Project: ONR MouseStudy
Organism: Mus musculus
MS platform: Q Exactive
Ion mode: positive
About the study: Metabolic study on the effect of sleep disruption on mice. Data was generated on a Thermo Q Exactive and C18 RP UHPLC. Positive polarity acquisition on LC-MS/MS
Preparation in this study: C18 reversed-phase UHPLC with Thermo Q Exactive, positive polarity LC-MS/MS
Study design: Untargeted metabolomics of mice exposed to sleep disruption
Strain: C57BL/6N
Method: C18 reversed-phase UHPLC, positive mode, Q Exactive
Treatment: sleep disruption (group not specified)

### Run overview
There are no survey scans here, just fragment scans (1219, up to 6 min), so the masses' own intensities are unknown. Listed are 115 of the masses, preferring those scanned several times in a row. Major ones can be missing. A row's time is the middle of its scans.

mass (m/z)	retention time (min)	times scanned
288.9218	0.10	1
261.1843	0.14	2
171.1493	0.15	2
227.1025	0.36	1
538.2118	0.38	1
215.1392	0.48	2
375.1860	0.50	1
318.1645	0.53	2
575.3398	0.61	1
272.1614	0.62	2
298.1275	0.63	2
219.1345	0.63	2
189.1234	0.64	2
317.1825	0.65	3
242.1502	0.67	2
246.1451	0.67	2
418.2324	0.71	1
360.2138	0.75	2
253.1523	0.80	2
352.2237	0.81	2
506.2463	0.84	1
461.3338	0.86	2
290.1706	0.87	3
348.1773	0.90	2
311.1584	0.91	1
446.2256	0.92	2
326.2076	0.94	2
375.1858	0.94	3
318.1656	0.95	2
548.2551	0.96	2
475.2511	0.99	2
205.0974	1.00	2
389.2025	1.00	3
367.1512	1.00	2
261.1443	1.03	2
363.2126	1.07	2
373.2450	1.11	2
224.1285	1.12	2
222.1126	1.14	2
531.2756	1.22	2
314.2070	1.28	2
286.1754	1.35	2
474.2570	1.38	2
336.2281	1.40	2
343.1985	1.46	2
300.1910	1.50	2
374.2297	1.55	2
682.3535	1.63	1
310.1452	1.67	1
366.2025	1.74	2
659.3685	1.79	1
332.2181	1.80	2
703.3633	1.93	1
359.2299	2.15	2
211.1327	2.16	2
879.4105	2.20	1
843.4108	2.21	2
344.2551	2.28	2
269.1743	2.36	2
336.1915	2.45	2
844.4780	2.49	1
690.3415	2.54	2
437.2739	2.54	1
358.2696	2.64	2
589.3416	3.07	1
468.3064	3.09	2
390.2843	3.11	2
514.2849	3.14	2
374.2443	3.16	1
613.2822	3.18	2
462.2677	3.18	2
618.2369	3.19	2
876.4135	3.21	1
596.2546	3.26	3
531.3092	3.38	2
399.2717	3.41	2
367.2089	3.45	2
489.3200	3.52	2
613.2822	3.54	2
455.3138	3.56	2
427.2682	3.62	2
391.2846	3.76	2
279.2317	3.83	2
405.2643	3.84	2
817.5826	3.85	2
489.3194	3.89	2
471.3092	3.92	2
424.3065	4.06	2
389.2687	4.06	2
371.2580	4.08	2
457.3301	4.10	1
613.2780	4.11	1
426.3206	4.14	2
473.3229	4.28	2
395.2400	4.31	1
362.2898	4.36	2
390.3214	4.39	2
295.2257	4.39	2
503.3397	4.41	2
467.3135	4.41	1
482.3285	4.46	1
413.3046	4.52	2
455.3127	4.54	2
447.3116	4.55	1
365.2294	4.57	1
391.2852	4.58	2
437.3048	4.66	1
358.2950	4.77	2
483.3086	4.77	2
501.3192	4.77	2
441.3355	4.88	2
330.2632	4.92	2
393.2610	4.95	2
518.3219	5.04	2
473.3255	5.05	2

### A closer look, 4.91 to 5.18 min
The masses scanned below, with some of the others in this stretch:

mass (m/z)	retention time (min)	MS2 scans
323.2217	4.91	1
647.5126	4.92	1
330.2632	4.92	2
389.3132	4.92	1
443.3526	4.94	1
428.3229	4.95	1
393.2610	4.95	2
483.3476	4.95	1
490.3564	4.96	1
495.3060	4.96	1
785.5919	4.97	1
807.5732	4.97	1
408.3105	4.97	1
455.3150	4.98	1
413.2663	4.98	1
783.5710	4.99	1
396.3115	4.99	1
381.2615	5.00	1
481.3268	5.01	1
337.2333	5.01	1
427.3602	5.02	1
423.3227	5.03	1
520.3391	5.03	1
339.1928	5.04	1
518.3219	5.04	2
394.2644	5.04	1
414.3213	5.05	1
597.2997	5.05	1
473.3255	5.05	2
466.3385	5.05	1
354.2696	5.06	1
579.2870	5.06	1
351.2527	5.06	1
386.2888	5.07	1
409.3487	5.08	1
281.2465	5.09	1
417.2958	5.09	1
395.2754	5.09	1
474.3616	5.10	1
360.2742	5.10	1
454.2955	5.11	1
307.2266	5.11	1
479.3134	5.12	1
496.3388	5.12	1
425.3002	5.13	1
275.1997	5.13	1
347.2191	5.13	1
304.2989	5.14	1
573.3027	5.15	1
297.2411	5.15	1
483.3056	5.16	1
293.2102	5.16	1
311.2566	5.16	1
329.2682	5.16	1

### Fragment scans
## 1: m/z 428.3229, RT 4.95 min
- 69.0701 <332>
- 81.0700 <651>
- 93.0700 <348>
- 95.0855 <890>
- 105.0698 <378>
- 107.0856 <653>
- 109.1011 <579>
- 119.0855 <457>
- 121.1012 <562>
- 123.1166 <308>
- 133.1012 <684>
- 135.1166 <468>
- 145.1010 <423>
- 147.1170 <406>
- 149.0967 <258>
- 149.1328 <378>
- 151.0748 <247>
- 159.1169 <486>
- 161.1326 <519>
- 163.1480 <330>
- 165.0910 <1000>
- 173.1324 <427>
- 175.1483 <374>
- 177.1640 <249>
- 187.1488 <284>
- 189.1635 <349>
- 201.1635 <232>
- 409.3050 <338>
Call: Tentative composition C28H43O3+. What was isolated is the M+1 isotope of that ion.

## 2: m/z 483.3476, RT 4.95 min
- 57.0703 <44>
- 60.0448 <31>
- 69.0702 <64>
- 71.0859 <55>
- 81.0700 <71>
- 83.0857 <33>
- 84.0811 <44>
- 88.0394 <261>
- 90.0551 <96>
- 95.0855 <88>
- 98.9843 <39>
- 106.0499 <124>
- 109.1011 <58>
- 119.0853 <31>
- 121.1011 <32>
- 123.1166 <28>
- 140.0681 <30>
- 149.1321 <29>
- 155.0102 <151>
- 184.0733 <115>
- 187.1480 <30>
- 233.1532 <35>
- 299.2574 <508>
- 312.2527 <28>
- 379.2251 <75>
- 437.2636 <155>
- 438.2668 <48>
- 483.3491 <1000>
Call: By mass alone: 149.1321 C11H17+, 123.1166 C9H15+, 121.1011 C9H13+, 119.0853 C9H11+, 109.1011 C8H13+, 106.0499 C3H8NO3+, 95.0855 C7H11+, 90.0551 C3H8NO2+, 88.0394 C3H6NO2+, 84.0811 C5H10N+, 83.0857 C6H11+, 81.0700 C6H9+, 71.0859 C5H11+, 69.0702 C5H9+, 60.0448 C2H6NO+, 57.0703 C4H9+.

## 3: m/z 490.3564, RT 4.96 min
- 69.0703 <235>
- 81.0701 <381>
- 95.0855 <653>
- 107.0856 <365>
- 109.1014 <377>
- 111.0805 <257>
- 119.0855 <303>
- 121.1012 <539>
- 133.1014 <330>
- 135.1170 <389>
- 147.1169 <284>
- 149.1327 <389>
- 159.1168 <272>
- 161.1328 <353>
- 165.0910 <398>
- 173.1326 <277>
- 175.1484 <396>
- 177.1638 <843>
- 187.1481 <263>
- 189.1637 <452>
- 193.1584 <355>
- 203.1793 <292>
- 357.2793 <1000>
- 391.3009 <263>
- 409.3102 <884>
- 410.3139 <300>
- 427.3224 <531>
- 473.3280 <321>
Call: By mass alone: 173.1326 C13H17+, 161.1328 C12H17+, 159.1168 C12H15+, 149.1327 C11H17+, 147.1169 C11H15+, 135.1170 C10H15+, 133.1014 C10H13+, 121.1012 C9H13+, 119.0855 C9H11+, 109.1014 C8H13+, 107.0856 C8H11+, 95.0855 C7H11+, 81.0701 C6H9+, 69.0703 C5H9+.

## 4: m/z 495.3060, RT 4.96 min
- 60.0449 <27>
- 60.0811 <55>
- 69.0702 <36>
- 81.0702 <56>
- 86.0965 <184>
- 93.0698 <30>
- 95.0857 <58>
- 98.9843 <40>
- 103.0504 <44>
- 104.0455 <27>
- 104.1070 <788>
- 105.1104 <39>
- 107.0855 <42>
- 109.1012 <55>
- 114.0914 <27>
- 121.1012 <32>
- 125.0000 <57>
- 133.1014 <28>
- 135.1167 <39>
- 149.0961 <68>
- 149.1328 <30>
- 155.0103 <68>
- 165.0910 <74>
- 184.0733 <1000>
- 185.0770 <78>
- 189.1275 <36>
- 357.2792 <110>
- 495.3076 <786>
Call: Ranked ion formulas (unconfirmed): C26H43N2O7+, score 0.34. By mass alone: 109.1012 C8H13+, 104.1070 C5H14NO+, 95.0857 C7H11+, 86.0965 C5H12N+, 81.0702 C6H9+, 60.0811 C3H10N+. Possible markers: 104.1070 (choline).

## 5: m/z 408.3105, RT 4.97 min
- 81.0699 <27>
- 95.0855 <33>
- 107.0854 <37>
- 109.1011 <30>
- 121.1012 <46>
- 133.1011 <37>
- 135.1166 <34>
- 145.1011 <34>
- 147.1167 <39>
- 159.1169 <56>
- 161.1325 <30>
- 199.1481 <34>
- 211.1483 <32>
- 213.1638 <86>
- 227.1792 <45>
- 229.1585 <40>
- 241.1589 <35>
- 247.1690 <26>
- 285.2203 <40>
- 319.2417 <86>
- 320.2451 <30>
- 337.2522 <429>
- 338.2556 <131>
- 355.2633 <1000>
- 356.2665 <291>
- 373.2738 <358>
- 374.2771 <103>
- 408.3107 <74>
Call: [M+NH4]+ of C24H38O4; a weak lead is 7alpha-hydroxy-3-oxo-5beta-cholan-24-oate, CC(CCC(=O)O)C1CCC2C3C(O)CC4CC(=O)CCC4(C)C3CCC12C or something close to it.
Peak assignments:
408.3107 C24H42NO4+ precursor
373.2738 C24H37O3+
355.2633 C24H35O2+
337.2522 C24H33O+
319.2417 C24H31+
213.1638 C16H21+
159.1169 C12H15+
121.1012 C9H13+

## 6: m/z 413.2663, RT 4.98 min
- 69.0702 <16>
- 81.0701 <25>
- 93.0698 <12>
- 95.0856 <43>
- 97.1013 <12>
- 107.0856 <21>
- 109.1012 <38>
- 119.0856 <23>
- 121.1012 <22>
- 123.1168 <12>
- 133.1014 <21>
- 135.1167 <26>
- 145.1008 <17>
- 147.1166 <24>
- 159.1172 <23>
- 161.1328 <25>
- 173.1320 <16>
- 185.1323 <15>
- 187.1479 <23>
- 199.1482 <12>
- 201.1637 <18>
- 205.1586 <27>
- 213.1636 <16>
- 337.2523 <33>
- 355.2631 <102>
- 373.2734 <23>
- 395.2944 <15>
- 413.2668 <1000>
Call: Appears at about the same time as scan 5, and together they fit one molecule, C24H38O4, as [M+NH4]+ there and [M+Na]+ here. The ion is then C24H38NaO4+.
Peak assignments:
413.2668 C24H38NaO4+ precursor
355.2631 C24H35O2+
337.2523 C24H33O+
213.1636 C16H21+
205.1586 C14H21O+
201.1637 C15H21+
199.1482 C15H19+
187.1479 C14H19+
185.1323 C14H17+
173.1320 C13H17+
161.1328 C12H17+
159.1172 C12H15+
147.1166 C11H15+
145.1008 C11H13+
135.1167 C10H15+
133.1014 C10H13+
123.1168 C9H15+
121.1012 C9H13+
119.0856 C9H11+
109.1012 C8H13+
107.0856 C8H11+
97.1013 C7H13+
95.0856 C7H11+
93.0698 C7H9+
81.0701 C6H9+
69.0702 C5H9+
Chance of each structure for C24H38O4 [M+Na]+:
CC(CCC(=O)O)C1CCC2C3CC(=O)C4CC(O)CCC4(C)C3CCC12C, p=0.06
3alpha,7beta-Dihydroxy-5beta-chol-22-en-24-oic Acid, CC(C=CC(=O)O)C1CCC2C3C(O)CC4CC(O)CCC4(C)C3CCC12C, p=0.05
12alpha-hydroxy-3-oxo-5beta-cholan-24-oate, CC(CCC(=O)O)C1CCC2C3CCC4CC(=O)CCC4(C)C3CC(O)C12C, p=0.03
something else, p=0.86

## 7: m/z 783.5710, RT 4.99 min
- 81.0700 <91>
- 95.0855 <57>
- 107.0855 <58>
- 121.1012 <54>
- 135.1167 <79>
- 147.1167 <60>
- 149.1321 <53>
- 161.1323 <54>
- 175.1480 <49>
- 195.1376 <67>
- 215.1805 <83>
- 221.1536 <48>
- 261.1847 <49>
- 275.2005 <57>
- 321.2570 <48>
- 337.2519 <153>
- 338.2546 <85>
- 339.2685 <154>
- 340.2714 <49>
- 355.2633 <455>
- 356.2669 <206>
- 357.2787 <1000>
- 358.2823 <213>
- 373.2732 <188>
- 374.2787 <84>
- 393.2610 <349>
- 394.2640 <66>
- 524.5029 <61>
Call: [M+H]+ of C48H78O8; a weak lead is CC(CCC(=O)O)C1CCC2C3C(O)CC4CC(OC(=O)CCC(C)C5CCC6C7C(O)CC8CC(O)CCC8(C)C7CC(O)C56C)CCC4(C)C3CCC12C or something close to it.
Peak assignments:
373.2732 C24H37O3+
357.2787 C24H37O2+
355.2633 C24H35O2+
339.2685 C24H35O+
337.2519 C24H33O+
321.2570 C24H33+
275.2005 C18H27O2+
261.1847 C17H25O2+
221.1536 C14H21O2+
215.1805 C16H23+
195.1376 C12H19O2+
175.1480 C13H19+
161.1323 C12H17+
149.1321 C11H17+
147.1167 C11H15+
135.1167 C10H15+
121.1012 C9H13+
107.0855 C8H11+
95.0855 C7H11+
81.0700 C6H9+
Chance of each structure for C48H78O8 [M+H]+:
CC(CCC(=O)O)C1CCC2C3C(O)CC4CC(OC(=O)CCC(C)C5CCC6C7C(O)CC8CC(O)CCC8(C)C7CC(O)C56C)CCC4(C)C3CCC12C, p=0.38
CC(CCC(=O)OC1CCC2(C)C(C1)CC(O)C1C2CC(O)C2(C)C(C(C)CCC(=O)O)CCC12)C1CCC2C3CCC4CC(O)CCC4(C)C3CC(O)C12C, p=0.10
CC(CCC(=O)OC1CCC2(C)C(C1)CC(O)C1C2CC(O)C2(C)C(C(C)CCC(=O)O)CCC12)C1CCC2C3C(O)CC4CC(O)CCC4(C)C3CCC12C, p=0.07
something else, p=0.45

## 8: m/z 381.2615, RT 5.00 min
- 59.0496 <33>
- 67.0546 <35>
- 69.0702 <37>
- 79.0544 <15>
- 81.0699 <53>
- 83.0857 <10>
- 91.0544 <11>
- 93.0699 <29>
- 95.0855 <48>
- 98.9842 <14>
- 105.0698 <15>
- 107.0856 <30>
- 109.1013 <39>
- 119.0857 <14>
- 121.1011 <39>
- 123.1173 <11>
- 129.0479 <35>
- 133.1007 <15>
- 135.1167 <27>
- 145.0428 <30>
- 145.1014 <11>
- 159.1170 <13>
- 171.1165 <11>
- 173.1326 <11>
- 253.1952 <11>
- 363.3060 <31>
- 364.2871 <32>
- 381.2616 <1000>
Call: By mass alone: 173.1326 C13H17+, 171.1165 C13H15+, 159.1170 C12H15+, 145.1014 C11H13+, 135.1167 C10H15+, 133.1007 C10H13+, 123.1173 C9H15+, 121.1011 C9H13+, 119.0857 C9H11+, 109.1013 C8H13+, 107.0856 C8H11+, 105.0698 C8H9+, 95.0855 C7H11+, 93.0699 C7H9+, 91.0544 C7H7+, 83.0857 C6H11+, 81.0699 C6H9+, 79.0544 C6H7+, 69.0702 C5H9+, 67.0546 C5H7+, 59.0496 C3H7O+. Possible markers: 91.0544 (benzyl or tropylium).

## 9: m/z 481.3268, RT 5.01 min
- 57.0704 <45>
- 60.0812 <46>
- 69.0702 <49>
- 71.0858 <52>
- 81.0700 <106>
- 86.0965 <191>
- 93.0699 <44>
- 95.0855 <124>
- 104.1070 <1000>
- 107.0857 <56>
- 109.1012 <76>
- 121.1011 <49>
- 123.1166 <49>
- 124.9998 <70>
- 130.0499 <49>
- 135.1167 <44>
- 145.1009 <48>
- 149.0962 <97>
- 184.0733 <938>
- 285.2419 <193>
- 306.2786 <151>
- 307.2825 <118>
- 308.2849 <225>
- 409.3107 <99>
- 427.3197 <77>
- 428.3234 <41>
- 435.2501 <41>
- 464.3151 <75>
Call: By mass alone: 149.0962 C10H13O+, 109.1012 C8H13+, 107.0857 C8H11+, 104.1070 C5H14NO+, 95.0855 C7H11+, 86.0965 C5H12N+, 81.0700 C6H9+, 71.0858 C5H11+. Possible markers: 104.1070 (choline).

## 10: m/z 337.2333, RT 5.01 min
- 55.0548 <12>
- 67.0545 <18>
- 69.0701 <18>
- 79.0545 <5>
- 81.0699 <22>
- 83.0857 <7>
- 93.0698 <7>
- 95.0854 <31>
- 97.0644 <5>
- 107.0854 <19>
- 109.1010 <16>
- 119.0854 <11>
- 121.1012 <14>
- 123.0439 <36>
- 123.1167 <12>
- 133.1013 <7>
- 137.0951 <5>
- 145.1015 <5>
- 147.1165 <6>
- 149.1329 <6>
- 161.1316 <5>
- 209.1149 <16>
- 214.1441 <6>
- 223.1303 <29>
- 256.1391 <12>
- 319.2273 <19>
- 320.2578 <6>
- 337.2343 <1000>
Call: Tentative composition C18H34NaO4+. This scan alone may not settle the call.
Peak assignments:
337.2343 C18H34NaO4+ precursor
223.1303 C11H20NaO3+
209.1149 C10H18NaO3+
161.1316 C12H17+
149.1329 C11H17+
147.1165 C11H15+
145.1015 C11H13+
137.0951 C9H13O+
133.1013 C10H13+
123.1167 C9H15+
123.0439 C7H7O2+
121.1012 C9H13+
119.0854 C9H11+
109.1010 C8H13+
107.0854 C8H11+
97.0644 C6H9O+
95.0854 C7H11+
93.0698 C7H9+
83.0857 C6H11+
81.0699 C6H9+
79.0545 C6H7+
69.0701 C5H9+
67.0545 C5H7+
55.0548 C4H7+

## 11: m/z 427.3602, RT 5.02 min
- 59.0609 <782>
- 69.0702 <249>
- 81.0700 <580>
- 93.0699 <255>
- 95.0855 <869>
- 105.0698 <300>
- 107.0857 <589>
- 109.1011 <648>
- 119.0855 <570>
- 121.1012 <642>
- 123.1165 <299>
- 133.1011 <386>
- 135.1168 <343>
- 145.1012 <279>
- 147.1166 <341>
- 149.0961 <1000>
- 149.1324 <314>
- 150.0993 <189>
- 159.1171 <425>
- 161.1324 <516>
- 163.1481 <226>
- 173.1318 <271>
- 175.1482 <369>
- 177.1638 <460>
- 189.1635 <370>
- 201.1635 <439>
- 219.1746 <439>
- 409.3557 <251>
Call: By mass alone: 173.1318 C13H17+, 163.1481 C12H19+, 161.1324 C12H17+, 159.1171 C12H15+, 149.1324 C11H17+, 147.1166 C11H15+, 145.1012 C11H13+, 135.1168 C10H15+, 133.1011 C10H13+, 123.1165 C9H15+, 121.1012 C9H13+, 119.0855 C9H11+, 109.1011 C8H13+, 107.0857 C8H11+, 105.0698 C8H9+, 95.0855 C7H11+, 93.0699 C7H9+, 81.0700 C6H9+, 69.0702 C5H9+, 59.0609 C2H7N2+.

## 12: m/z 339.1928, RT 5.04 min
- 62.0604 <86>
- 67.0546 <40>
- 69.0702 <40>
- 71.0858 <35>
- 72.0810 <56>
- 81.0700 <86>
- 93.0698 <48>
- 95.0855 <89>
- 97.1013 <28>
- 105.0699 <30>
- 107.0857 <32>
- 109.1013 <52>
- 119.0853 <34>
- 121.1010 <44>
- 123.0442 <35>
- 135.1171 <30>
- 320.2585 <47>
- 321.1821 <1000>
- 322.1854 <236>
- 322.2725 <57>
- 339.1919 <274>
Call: [M+Na]+ of C20H28O3; best candidate, uncertain: CC(C)(O)c1ccc2c(c1)CCC1C(C)(C(=O)O)CCCC21C.
Peak assignments:
339.1919 C20H28NaO3+ precursor
321.1821 C20H26NaO2+
121.1010 C9H13+
109.1013 C8H13+
95.0855 C7H11+
93.0698 C7H9+
81.0700 C6H9+
67.0546 C5H7+
Chance of each structure for C20H28O3 [M+Na]+:
CC(C)(O)c1ccc2c(c1)CCC1C(C)(C(=O)O)CCCC21C, p=0.51
CC(C)c1ccc2c(c1)C(O)CC1C(C)(C(=O)O)CCCC21C, p=0.10
CC(C)c1ccc2c(c1)CCC1C(C)(C(=O)O)CC(O)CC21C, p=0.03
something else, p=0.36

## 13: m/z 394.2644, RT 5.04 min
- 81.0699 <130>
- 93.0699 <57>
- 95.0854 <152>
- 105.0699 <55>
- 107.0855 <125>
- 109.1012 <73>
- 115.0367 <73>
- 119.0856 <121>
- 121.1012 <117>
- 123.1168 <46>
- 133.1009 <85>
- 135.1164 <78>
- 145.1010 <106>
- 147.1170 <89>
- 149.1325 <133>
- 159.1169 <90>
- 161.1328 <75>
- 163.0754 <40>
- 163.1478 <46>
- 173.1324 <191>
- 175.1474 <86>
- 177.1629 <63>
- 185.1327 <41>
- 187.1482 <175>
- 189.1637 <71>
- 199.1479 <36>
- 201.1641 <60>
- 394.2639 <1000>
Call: Likely formula C21H38O5 ([M+Na]+, ion C21H38NaO5+). What was isolated is the M+1 isotope of that ion.

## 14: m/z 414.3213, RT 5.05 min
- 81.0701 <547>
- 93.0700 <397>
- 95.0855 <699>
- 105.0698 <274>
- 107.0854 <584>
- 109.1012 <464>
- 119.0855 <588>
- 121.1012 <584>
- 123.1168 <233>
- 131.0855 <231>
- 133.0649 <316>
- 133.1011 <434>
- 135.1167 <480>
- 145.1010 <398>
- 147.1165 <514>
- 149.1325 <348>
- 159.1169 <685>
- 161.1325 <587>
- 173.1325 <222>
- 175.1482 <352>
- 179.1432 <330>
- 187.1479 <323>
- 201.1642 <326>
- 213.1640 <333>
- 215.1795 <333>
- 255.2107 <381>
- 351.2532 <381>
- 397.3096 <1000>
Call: Tentative composition C23H44NO5+.
Peak assignments:
351.2532 C21H35O4+
215.1795 C16H23+
213.1640 C16H21+
201.1642 C15H21+
187.1479 C14H19+
179.1432 C12H19O+
175.1482 C13H19+
173.1325 C13H17+
161.1325 C12H17+
159.1169 C12H15+
149.1325 C11H17+
147.1165 C11H15+
145.1010 C11H13+
135.1167 C10H15+
133.1011 C10H13+
133.0649 C9H9O+
131.0855 C10H11+
123.1168 C9H15+
121.1012 C9H13+
119.0855 C9H11+
109.1012 C8H13+
107.0854 C8H11+
105.0698 C8H9+
95.0855 C7H11+
93.0700 C7H9+
81.0701 C6H9+

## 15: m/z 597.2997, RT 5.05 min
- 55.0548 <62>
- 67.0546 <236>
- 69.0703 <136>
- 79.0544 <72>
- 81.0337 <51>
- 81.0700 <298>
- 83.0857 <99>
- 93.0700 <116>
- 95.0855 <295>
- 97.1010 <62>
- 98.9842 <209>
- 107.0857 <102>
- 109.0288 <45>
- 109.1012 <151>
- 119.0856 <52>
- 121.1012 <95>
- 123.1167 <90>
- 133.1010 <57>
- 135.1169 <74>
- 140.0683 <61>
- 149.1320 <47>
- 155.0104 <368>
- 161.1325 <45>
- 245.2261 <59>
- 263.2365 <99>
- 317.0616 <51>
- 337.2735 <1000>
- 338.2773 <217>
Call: Tentatively the lipid LPI 18:2 (C27H49O12P, [M+H]+).
Peak assignments:
337.2735 C21H37O3+
263.2365 C18H31O+
245.2261 C18H29+
161.1325 C12H17+
155.0104 C3H8O5P+
149.1320 C11H17+
135.1169 C10H15+
133.1010 C10H13+
123.1167 C9H15+
121.1012 C9H13+
119.0856 C9H11+
109.1012 C8H13+
109.0288 C6H5O2+
107.0857 C8H11+
98.9842 H4O4P+
97.1010 C7H13+
95.0855 C7H11+
93.0700 C7H9+
83.0857 C6H11+
81.0700 C6H9+
81.0337 C5H5O+
79.0544 C6H7+
69.0703 C5H9+
67.0546 C5H7+
55.0548 C4H7+

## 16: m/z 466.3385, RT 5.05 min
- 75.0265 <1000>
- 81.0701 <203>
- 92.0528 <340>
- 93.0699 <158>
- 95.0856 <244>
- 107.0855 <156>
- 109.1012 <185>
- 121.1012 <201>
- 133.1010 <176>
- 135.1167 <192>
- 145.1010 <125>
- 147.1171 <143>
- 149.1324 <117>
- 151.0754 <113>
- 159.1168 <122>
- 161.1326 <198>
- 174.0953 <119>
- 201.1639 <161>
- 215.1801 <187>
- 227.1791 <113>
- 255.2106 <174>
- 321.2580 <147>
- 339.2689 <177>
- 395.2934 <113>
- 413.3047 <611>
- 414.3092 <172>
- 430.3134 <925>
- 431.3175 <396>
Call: By mass alone: 161.1326 C12H17+, 159.1168 C12H15+, 149.1324 C11H17+, 147.1171 C11H15+, 145.1010 C11H13+, 135.1167 C10H15+, 133.1010 C10H13+, 121.1012 C9H13+, 109.1012 C8H13+, 107.0855 C8H11+, 95.0856 C7H11+, 93.0699 C7H9+, 81.0701 C6H9+.

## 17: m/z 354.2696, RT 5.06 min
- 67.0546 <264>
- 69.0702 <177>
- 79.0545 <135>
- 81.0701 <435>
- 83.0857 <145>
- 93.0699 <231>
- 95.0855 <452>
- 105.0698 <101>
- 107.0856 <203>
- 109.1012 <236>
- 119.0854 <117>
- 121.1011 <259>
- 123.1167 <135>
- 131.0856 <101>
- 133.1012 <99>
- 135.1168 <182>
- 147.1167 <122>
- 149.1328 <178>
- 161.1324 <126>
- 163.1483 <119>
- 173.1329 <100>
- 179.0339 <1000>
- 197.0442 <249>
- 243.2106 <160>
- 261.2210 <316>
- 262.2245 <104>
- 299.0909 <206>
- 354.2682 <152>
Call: By mass alone: 149.1328 C11H17+, 147.1167 C11H15+, 135.1168 C10H15+, 133.1012 C10H13+, 131.0856 C10H11+, 123.1167 C9H15+, 121.1011 C9H13+, 119.0854 C9H11+, 109.1012 C8H13+, 107.0856 C8H11+, 105.0698 C8H9+, 95.0855 C7H11+, 93.0699 C7H9+, 83.0857 C6H11+, 81.0701 C6H9+, 79.0545 C6H7+, 69.0702 C5H9+, 67.0546 C5H7+.

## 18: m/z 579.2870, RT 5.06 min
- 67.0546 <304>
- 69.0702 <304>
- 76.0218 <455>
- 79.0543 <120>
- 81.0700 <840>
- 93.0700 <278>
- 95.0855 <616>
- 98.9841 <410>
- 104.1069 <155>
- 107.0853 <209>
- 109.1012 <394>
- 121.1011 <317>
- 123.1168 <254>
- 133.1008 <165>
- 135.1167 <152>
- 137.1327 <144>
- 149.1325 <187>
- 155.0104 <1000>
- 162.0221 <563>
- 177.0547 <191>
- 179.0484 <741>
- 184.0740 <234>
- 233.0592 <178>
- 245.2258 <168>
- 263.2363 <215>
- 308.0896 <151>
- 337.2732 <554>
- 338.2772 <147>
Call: By mass alone: 149.1325 C11H17+, 137.1327 C10H17+, 135.1167 C10H15+, 133.1008 C10H13+, 123.1168 C9H15+, 121.1011 C9H13+, 109.1012 C8H13+, 107.0853 C8H11+, 104.1069 C5H14NO+, 95.0855 C7H11+, 93.0700 C7H9+, 81.0700 C6H9+, 79.0543 C6H7+, 69.0702 C5H9+, 67.0546 C5H7+. Possible markers: 104.1069 (choline).

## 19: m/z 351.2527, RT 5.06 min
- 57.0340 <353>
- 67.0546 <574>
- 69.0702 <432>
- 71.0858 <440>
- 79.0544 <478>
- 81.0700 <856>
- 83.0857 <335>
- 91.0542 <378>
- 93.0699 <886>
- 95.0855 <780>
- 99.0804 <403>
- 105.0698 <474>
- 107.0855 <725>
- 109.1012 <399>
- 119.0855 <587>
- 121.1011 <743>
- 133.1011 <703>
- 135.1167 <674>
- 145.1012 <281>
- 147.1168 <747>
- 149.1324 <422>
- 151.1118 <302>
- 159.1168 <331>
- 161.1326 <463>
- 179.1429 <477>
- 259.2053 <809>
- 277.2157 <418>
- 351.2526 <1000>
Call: Tentatively the lipid MG 18:3;O (C21H36O5, [M+H-H2O]+).
Peak assignments:
351.2526 C21H35O4+ precursor
277.2157 C18H29O2+
259.2053 C18H27O+
179.1429 C12H19O+
161.1326 C12H17+
159.1168 C12H15+
151.1118 C10H15O+
149.1324 C11H17+
147.1168 C11H15+
145.1012 C11H13+
135.1167 C10H15+
133.1011 C10H13+
121.1011 C9H13+
119.0855 C9H11+
109.1012 C8H13+
107.0855 C8H11+
105.0698 C8H9+
99.0804 C6H11O+
95.0855 C7H11+
93.0699 C7H9+
91.0542 C7H7+
83.0857 C6H11+
81.0700 C6H9+
79.0544 C6H7+
71.0858 C5H11+
69.0702 C5H9+
67.0546 C5H7+
57.0340 C3H5O+

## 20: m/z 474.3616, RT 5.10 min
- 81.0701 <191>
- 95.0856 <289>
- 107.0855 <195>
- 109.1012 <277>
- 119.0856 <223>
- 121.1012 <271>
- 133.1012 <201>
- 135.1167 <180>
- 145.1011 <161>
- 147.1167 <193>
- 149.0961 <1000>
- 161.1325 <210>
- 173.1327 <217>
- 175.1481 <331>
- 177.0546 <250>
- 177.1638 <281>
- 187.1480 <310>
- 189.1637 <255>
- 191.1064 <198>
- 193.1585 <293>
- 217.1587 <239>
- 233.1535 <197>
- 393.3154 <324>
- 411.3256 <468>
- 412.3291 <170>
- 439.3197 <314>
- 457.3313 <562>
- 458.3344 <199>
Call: By mass alone: 173.1327 C13H17+, 161.1325 C12H17+, 147.1167 C11H15+, 145.1011 C11H13+, 135.1167 C10H15+, 133.1012 C10H13+, 121.1012 C9H13+, 119.0856 C9H11+, 109.1012 C8H13+, 107.0855 C8H11+, 95.0856 C7H11+, 81.0701 C6H9+.

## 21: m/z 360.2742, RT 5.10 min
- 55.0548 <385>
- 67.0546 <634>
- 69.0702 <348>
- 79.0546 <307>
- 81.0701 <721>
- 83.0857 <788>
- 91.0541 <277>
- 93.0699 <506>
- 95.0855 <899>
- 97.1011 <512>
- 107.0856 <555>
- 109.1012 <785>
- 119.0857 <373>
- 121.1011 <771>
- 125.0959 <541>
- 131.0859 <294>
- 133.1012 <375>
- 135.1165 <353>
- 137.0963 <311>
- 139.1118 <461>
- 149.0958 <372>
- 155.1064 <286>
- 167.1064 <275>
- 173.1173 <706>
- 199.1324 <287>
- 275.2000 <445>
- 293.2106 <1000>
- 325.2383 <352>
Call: Tentatively the lipid FA 18:2;O3 methyl ester (C19H34O5, [M+NH4]+).
Peak assignments:
325.2383 C19H33O4+
293.2106 C18H29O3+
275.2000 C18H27O2+
199.1324 C11H19O3+
173.1173 C9H17O3+
167.1064 C10H15O2+
155.1064 C9H15O2+
149.0958 C10H13O+
139.1118 C9H15O+
137.0963 C9H13O+
135.1165 C10H15+
133.1012 C10H13+
131.0859 C10H11+
125.0959 C8H13O+
121.1011 C9H13+
119.0857 C9H11+
109.1012 C8H13+
107.0856 C8H11+
97.1011 C7H13+
95.0855 C7H11+
93.0699 C7H9+
91.0541 C7H7+
83.0857 C6H11+
81.0701 C6H9+
79.0546 C6H7+
69.0702 C5H9+
67.0546 C5H7+
55.0548 C4H7+

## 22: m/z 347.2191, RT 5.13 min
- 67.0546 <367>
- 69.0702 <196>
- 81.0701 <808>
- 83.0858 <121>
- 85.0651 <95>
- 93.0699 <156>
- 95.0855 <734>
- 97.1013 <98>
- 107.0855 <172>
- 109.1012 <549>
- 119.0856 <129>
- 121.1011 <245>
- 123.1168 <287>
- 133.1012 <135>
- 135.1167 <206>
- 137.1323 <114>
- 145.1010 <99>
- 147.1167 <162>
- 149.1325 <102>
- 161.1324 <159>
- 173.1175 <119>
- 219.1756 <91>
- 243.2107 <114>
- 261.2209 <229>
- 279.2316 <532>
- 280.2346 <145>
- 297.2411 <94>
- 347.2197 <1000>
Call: Likely formula C19H32O4 ([M+Na]+, ion C19H32NaO4+).
Peak assignments:
347.2197 C19H32NaO4+ precursor
279.2316 C18H31O2+
261.2209 C18H29O+
243.2107 C18H27+
219.1756 C15H23O+
173.1175 C9H17O3+
161.1324 C12H17+
149.1325 C11H17+
147.1167 C11H15+
145.1010 C11H13+
137.1323 C10H17+
135.1167 C10H15+
133.1012 C10H13+
123.1168 C9H15+
121.1011 C9H13+
119.0856 C9H11+
109.1012 C8H13+
107.0855 C8H11+
97.1013 C7H13+
95.0855 C7H11+
93.0699 C7H9+
85.0651 C5H9O+
83.0858 C6H11+
81.0701 C6H9+
69.0702 C5H9+
67.0546 C5H7+

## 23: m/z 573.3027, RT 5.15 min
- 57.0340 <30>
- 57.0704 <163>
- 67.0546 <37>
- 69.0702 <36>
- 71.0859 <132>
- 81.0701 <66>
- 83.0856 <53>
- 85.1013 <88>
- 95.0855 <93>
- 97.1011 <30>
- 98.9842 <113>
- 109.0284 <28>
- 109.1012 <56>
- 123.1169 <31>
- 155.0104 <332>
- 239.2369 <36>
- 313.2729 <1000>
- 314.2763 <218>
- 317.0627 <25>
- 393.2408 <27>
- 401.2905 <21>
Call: Probably LPI 16:0, C25H49O12P, as [M+H]+.
Peak assignments:
313.2729 C19H37O3+
155.0104 C3H8O5P+
109.1012 C8H13+
98.9842 H4O4P+
95.0855 C7H11+
85.1013 C6H13+
83.0856 C6H11+
81.0701 C6H9+
71.0859 C5H11+
57.0704 C4H9+

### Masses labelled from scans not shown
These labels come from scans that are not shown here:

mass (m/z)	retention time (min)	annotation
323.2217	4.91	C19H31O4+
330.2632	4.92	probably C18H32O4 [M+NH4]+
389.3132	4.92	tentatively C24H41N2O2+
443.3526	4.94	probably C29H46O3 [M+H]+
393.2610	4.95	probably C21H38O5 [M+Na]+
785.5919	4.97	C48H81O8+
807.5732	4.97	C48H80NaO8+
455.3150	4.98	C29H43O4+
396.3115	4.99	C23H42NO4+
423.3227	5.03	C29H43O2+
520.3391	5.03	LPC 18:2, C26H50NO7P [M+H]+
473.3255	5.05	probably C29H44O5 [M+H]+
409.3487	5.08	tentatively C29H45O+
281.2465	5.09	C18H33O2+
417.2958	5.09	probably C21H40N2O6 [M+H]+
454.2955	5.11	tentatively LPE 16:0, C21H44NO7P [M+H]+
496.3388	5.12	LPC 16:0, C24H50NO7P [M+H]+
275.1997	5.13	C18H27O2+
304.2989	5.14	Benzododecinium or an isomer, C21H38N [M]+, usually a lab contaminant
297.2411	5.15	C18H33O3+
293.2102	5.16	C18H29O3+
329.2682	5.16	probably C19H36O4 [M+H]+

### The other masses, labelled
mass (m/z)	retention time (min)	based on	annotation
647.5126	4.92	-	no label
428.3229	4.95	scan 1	perhaps an isotope peak of C28H43O3+
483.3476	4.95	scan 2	no label
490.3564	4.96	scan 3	no label
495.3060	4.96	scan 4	no label
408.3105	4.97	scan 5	tentatively 7alpha-hydroxy-3-oxo-5beta-cholan-24-oate or an isomer, C24H38O4 [M+NH4]+
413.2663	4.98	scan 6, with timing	probably [M+Na]+ of the molecule that gives 408.3105 (tentatively 7alpha-hydroxy-3-oxo-5beta-cholan-24-oate or an isomer)
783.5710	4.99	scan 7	tentatively CC(CCC(=O)O)C1CCC2C3C(O)CC4CC(OC(=O)CCC(C)C5CCC6C7C(O)CC8CC(O)CCC8(C)C7CC(O)C56C)CCC4(C)C3CCC12C or an isomer, C48H78O8 [M+H]+
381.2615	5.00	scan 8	no label
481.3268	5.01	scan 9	no label
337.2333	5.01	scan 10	tentatively C18H34NaO4+
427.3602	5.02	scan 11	no label
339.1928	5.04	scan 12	tentatively CC(C)(O)c1ccc2c(c1)CCC1C(C)(C(=O)O)CCCC21C, C20H28O3 [M+Na]+
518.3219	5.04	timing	probably [M+Na]+ of the molecule that gives 496.3388 (LPC 16:0)
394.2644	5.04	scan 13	perhaps an isotope peak of C21H38NaO5+
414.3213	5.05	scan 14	tentatively C23H44NO5+
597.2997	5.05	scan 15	tentatively LPI 18:2, C27H49O12P [M+H]+
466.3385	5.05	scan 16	no label
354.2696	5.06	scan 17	no label
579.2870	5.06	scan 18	no label
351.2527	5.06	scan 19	tentatively MG 18:3;O, C21H36O5 [M+H-H2O]+
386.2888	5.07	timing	probably [M+NH4]+ of the molecule that gives 351.2527 (tentatively MG 18:3;O)
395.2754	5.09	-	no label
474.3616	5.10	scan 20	no label
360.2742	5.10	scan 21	tentatively FA 18:2;O3 methyl ester, C19H34O5 [M+NH4]+
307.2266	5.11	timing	probably [M+H-2H2O]+ of the molecule that gives 360.2742 (tentatively FA 18:2;O3 methyl ester)
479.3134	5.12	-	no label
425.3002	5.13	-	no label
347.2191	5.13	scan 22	probably C19H32O4 [M+Na]+
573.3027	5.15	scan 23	likely LPI 16:0, C25H49O12P [M+H]+
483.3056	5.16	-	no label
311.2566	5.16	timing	probably [M+H-H2O]+ of the molecule that gives 329.2682 (C19H36O4)

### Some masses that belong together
- At 4.97 min, 2 masses probably come from one molecule, tentatively 7alpha-hydroxy-3-oxo-5beta-cholan-24-oate or an isomer (C24H38O4): 408.3105 [M+NH4]+ and 413.2663 [M+Na]+.
- At 5.06 min, 2 masses probably come from one molecule, tentatively MG 18:3;O (C21H36O5): 351.2527 [M+H-H2O]+ and 386.2888 [M+NH4]+.
- At 5.10 min, 2 masses probably come from one molecule, tentatively FA 18:2;O3 methyl ester (C19H34O5): 360.2742 [M+NH4]+ and 307.2266 [M+H-2H2O]+.
- At 5.12 min, 2 masses probably come from one molecule, LPC 16:0 (C24H50NO7P): 496.3388 [M+H]+ and 518.3219 [M+Na]+.
- At 5.16 min, 2 masses probably come from one molecule, C19H36O4: 329.2682 [M+H]+ and 311.2566 [M+H-H2O]+.